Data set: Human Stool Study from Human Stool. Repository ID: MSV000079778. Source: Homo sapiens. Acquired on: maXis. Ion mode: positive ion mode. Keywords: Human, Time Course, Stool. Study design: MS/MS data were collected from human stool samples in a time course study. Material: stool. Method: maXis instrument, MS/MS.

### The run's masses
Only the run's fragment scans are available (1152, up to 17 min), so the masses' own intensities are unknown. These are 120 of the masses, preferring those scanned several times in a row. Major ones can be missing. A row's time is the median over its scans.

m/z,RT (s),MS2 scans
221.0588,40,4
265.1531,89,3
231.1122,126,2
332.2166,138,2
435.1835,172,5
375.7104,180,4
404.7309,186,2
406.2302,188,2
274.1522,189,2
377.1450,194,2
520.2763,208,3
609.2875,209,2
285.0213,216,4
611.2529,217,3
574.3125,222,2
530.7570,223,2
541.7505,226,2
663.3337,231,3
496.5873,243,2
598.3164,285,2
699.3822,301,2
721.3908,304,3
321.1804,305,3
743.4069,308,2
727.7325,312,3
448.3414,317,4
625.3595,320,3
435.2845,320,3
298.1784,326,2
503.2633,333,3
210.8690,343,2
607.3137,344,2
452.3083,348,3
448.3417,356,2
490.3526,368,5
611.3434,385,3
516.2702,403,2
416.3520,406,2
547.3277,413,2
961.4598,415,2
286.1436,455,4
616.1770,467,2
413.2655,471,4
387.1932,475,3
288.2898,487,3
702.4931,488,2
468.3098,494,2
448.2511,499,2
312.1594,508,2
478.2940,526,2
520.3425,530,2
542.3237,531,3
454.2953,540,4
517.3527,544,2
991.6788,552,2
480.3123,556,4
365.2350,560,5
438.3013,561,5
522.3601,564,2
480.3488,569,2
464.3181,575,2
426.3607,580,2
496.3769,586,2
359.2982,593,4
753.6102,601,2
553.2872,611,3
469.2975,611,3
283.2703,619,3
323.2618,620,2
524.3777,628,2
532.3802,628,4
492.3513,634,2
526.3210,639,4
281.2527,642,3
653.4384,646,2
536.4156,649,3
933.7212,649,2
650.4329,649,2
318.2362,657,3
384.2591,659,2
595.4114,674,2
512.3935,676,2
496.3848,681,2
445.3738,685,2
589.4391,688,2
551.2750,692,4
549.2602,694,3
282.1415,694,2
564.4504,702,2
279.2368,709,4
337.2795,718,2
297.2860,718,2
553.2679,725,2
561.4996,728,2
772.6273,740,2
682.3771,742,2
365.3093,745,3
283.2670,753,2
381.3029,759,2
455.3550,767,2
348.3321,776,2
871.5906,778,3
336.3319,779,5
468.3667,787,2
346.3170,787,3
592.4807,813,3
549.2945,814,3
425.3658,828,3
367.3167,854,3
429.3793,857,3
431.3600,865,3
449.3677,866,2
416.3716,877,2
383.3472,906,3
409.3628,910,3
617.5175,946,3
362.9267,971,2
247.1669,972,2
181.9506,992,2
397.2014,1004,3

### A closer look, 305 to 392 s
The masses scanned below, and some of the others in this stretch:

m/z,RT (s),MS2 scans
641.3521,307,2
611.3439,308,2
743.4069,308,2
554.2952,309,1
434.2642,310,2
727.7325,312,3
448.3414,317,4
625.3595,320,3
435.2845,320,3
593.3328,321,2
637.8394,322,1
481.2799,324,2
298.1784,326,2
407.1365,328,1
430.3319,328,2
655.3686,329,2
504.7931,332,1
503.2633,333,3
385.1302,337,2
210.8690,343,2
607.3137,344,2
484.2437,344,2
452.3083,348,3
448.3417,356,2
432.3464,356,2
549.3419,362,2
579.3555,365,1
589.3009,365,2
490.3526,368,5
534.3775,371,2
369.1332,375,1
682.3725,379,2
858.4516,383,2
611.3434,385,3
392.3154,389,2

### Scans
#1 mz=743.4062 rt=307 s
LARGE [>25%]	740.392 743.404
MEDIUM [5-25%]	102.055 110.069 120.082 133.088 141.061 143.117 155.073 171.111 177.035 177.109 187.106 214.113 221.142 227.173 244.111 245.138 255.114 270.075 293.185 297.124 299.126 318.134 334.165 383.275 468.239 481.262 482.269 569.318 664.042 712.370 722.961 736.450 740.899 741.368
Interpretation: Neutral losses: CH5N to 712.370. Fragments with one fitting formula: 102.055 C4H8NO2+.

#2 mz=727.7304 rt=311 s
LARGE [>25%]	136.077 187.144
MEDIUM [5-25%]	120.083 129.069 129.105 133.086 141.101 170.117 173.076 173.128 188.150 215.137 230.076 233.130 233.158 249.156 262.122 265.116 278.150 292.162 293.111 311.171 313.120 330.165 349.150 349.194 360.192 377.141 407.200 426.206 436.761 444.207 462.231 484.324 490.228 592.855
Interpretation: Fragments with one fitting formula: 129.105 C6H13N2O+.

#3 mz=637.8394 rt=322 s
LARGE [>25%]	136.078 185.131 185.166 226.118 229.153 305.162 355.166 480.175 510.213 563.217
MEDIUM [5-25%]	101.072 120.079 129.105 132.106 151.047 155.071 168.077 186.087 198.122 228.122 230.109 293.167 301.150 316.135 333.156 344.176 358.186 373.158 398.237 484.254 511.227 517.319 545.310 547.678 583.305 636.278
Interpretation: Fragments with one fitting formula: 129.105 C6H13N2O+, 101.072 C4H9N2O+.

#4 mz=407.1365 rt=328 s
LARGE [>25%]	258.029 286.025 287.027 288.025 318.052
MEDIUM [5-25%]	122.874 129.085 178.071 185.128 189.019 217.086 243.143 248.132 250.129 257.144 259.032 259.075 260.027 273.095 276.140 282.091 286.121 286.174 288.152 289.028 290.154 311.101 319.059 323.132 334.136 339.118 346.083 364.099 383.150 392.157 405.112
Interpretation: Likely Amlodipine metabolite M9, CCOC(=O)c1c(COCCN)nc(C)c(C(=O)OC)c1-c1ccccc1Cl (C20H23ClN2O5, [M+H]+). Some main peaks are unassigned, so the spectrum may be mixed.

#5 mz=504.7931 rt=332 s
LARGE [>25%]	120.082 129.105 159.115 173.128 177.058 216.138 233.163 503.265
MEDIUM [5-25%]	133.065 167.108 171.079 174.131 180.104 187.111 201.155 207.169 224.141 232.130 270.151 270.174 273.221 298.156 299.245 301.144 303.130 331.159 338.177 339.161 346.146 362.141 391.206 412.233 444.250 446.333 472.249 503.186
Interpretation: Fragments with one fitting formula: 129.105 C6H13N2O+.

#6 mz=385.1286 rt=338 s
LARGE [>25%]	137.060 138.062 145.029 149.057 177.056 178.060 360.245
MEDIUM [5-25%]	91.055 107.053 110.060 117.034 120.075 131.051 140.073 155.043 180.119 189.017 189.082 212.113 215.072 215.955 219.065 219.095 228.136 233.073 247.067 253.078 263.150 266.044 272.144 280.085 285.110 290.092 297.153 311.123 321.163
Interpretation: Tentative composition C21H21O7+. A better scan would help confirm this. Some main peaks are unassigned, so the spectrum may be mixed.

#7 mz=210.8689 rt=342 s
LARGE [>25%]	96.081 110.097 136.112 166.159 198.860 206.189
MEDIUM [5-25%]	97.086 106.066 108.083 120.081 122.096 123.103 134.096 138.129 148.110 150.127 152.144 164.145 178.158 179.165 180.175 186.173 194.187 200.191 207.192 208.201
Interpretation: No annotation.

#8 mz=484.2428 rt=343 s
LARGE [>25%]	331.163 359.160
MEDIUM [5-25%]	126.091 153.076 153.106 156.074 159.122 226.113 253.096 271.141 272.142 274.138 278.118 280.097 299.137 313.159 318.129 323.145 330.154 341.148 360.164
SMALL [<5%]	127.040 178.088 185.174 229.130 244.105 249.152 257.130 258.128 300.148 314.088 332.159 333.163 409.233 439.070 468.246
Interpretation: Tentative composition C26H34N3O6+. A better scan would help confirm this. (p = 0.86).
Assigned peaks:
359.160 = C19H23N2O5+ loss of C7H11NO
341.148 = C19H21N2O4+ loss of C7H13NO2
333.163 = C21H21N2O2+ loss of C5H13NO4
332.159 = C17H22N3O4+ loss of C9H12O2
331.163 = C18H23N2O4+ loss of C8H11NO2
323.145 = C24H19O+
274.138 = C18H16N3+
257.130 = C15H17N2O2+
178.088 = C10H12NO2+
153.076 = C5H13O5+
126.091 = C7H12NO+

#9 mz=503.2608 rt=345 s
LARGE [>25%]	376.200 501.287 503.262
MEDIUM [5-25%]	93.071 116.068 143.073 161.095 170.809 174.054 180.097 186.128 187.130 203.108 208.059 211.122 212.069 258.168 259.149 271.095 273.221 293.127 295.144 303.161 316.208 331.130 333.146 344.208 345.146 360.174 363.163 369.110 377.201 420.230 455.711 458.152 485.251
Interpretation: Tentative composition C26H40NaO8+. This ion alone may not settle the call.

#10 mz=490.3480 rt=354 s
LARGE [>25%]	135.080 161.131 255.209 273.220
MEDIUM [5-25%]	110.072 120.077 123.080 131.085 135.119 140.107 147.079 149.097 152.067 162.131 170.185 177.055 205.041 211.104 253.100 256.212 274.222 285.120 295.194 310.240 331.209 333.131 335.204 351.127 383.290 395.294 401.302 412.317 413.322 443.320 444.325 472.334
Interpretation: Tentative composition C29H48NO5+. A better scan would help confirm this. (p = 0.66).
Assigned peaks:
443.320 = C28H43O4+ loss of CH5NO
395.294 = C27H39O2+
310.240 = C18H32NO3+ loss of C11H16O2
295.194 = C17H27O4+ loss of C12H21NO
273.220 = C19H29O+
177.055 = C10H9O3+
149.097 = C10H13O+
140.107 = C8H14NO+
135.119 = C10H15+
135.080 = C9H11O+
131.085 = C10H11+
123.080 = C8H11O+

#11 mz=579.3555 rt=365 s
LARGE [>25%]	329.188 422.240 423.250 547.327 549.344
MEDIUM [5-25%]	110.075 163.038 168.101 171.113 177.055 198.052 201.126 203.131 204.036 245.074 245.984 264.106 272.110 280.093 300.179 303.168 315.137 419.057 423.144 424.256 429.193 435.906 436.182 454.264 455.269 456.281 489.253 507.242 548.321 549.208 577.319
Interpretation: Neutral losses: CH2O to 549.344, CH4O to 547.327.

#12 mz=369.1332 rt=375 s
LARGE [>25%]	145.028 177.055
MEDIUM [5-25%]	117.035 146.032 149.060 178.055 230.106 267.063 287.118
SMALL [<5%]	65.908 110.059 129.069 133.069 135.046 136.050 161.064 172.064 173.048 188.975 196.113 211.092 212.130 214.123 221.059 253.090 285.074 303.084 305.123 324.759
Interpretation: Tentatively curcumin, COc1cc(C=CC(=O)CC(=O)C=Cc2ccc(O)c(OC)c2)ccc1O (C21H20O6, [M+H]+). (p = 0.54). Likely class: Diarylheptanoids.
Ranked candidates for C21H20O6 [M+H]+:
curcumin, COc1cc(C=CC(=O)CC(=O)C=Cc2ccc(O)c(OC)c2)ccc1O 54%
COc1ccc(C=CC(=O)CC(=O)C=Cc2cccc(O)c2OC)cc1O 3%
none of these 43%
Assigned peaks:
303.084 = C16H15O6+ loss of C5H6
285.074 = C16H13O5+ loss of C5H8O
177.055 = C10H9O3+ loss of C11H12O3
149.060 = C9H9O2+
145.028 = C9H5O2+
135.046 = C8H7O2+
129.069 = C10H9+
117.035 = C8H5O+

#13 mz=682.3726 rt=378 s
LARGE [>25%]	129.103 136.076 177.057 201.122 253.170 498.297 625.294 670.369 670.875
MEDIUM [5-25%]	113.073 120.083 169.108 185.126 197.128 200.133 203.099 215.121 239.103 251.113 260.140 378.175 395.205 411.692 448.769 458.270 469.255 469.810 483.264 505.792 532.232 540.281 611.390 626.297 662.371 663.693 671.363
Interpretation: Formula only (level 4): C39H45F2N7O2, [M+H]+.
Assigned peaks:
662.371 = C39H45FN7O2+ loss of HF
532.232 = C28H28F2N7O2+ loss of C11H18
260.140 = C14H18N3O2+
251.113 = C12H13F2N4+
239.103 = C12H11N6+
201.122 = C10H15F2N2+
177.057 = C8H6FN4+
129.103 = C6H13N2O+
113.073 = C5H9N2O+

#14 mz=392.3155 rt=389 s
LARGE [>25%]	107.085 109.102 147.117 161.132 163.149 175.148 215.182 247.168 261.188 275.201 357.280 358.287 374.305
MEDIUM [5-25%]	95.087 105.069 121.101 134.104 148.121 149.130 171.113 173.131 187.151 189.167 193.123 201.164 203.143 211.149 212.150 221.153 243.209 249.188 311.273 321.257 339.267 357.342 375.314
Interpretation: Tentative composition C24H42NO3+. (p = 0.80). Likely class: Steroids and steroid derivatives.
Assigned peaks:
374.305 = C24H40NO2+ loss of H2O
357.280 = C24H37O2+ loss of H2O + NH3
339.267 = C24H35O+ loss of 2 H2O + NH3
321.257 = C24H33+
311.273 = C23H35+
275.201 = C18H27O2+ loss of C6H15NO
261.188 = C17H25O2+ loss of C7H17NO
249.188 = C16H25O2+ loss of C8H17NO
247.168 = C16H23O2+ loss of C8H19NO
243.209 = C18H27+ loss of C6H15NO3
221.153 = C14H21O2+ loss of C10H21NO
215.182 = C16H23+ loss of C8H19NO3
211.149 = C16H19+
203.143 = C14H19O+ loss of C10H23NO2
201.164 = C15H21+ loss of C9H21NO3
193.123 = C12H17O2+ loss of C12H25NO
189.167 = C14H21+
187.151 = C14H19+
175.148 = C13H19+
163.149 = C12H19+
161.132 = C12H17+
147.117 = C11H15+
121.101 = C9H13+
109.102 = C8H13+
107.085 = C8H11+
105.069 = C8H9+
95.087 = C7H11+

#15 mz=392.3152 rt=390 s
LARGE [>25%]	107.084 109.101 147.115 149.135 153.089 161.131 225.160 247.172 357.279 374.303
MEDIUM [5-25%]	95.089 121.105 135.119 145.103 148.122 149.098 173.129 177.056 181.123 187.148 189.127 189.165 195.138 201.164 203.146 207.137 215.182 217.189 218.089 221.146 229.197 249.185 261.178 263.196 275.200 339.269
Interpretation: Ion formula C24H42NO3+; adduct and structure open. (p = 0.98). Likely class: Steroids and steroid derivatives.
Ranked candidates:
CC(CCC(=O)O)C1CCC2C3C(=O)CC4CCCCC4(C)C3CCC12C as [M+NH4]+ 6%
CC(CCC(=O)O)C1CCC2C3CCC4CC(N)CCC4(C)C3CC(O)C12C as [M+H]+ 5%
none of these 89%
Assigned peaks:
374.303 = C24H40NO2+ loss of H2O
357.279 = C24H37O2+ loss of H2O + NH3
339.269 = C24H35O+ loss of 2 H2O + NH3
275.200 = C18H27O2+ loss of C6H15NO
249.185 = C16H25O2+ loss of C8H17NO
247.172 = C16H23O2+ loss of C8H19NO
229.197 = C17H25+ loss of C7H17NO3
215.182 = C16H23+ loss of C8H19NO3
207.137 = C13H19O2+ loss of C11H23NO
201.164 = C15H21+ loss of C9H21NO3
195.138 = C12H19O2+ loss of C12H23NO
189.165 = C14H21+
189.127 = C13H17O+
187.148 = C14H19+
181.123 = C11H17O2+
177.056 = C10H9O3+
149.098 = C10H13O+
145.103 = C11H13+
135.119 = C10H15+
109.101 = C8H13+

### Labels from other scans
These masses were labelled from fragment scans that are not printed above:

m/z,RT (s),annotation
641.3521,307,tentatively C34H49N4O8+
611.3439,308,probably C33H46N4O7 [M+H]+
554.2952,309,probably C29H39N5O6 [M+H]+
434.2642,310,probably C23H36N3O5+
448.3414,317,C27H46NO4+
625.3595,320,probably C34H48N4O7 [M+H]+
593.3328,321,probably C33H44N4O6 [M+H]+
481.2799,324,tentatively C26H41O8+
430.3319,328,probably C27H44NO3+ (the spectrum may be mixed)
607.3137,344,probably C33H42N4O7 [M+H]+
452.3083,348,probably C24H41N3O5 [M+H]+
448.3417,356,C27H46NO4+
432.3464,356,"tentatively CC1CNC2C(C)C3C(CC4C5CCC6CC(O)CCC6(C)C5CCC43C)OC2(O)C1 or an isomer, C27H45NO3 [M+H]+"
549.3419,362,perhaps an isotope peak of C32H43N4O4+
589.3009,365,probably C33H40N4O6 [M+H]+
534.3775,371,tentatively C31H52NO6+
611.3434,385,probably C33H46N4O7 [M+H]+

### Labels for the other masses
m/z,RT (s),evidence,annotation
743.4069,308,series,"probably a PEG-type polymer or detergent, in a series with steps of C2H4O"
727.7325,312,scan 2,unknown
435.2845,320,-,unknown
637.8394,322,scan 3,unknown
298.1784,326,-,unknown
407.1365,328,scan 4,"likely Amlodipine metabolite M9, C20H23ClN2O5 [M+H]+ (the spectrum may be mixed)"
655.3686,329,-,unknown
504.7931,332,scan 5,unknown
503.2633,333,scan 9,tentatively C26H40NaO8+
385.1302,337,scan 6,tentatively C21H21O7+ (the spectrum may be mixed)
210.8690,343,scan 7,unknown
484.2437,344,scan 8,tentatively C26H34N3O6+
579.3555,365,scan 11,unknown
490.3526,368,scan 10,tentatively C29H48NO5+
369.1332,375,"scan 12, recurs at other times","tentatively curcumin, C21H20O6 [M+H]+ (perhaps background, or a peak's tail)"
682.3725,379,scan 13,probably C39H45F2N7O2 [M+H]+
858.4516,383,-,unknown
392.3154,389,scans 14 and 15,tentatively C24H42NO3+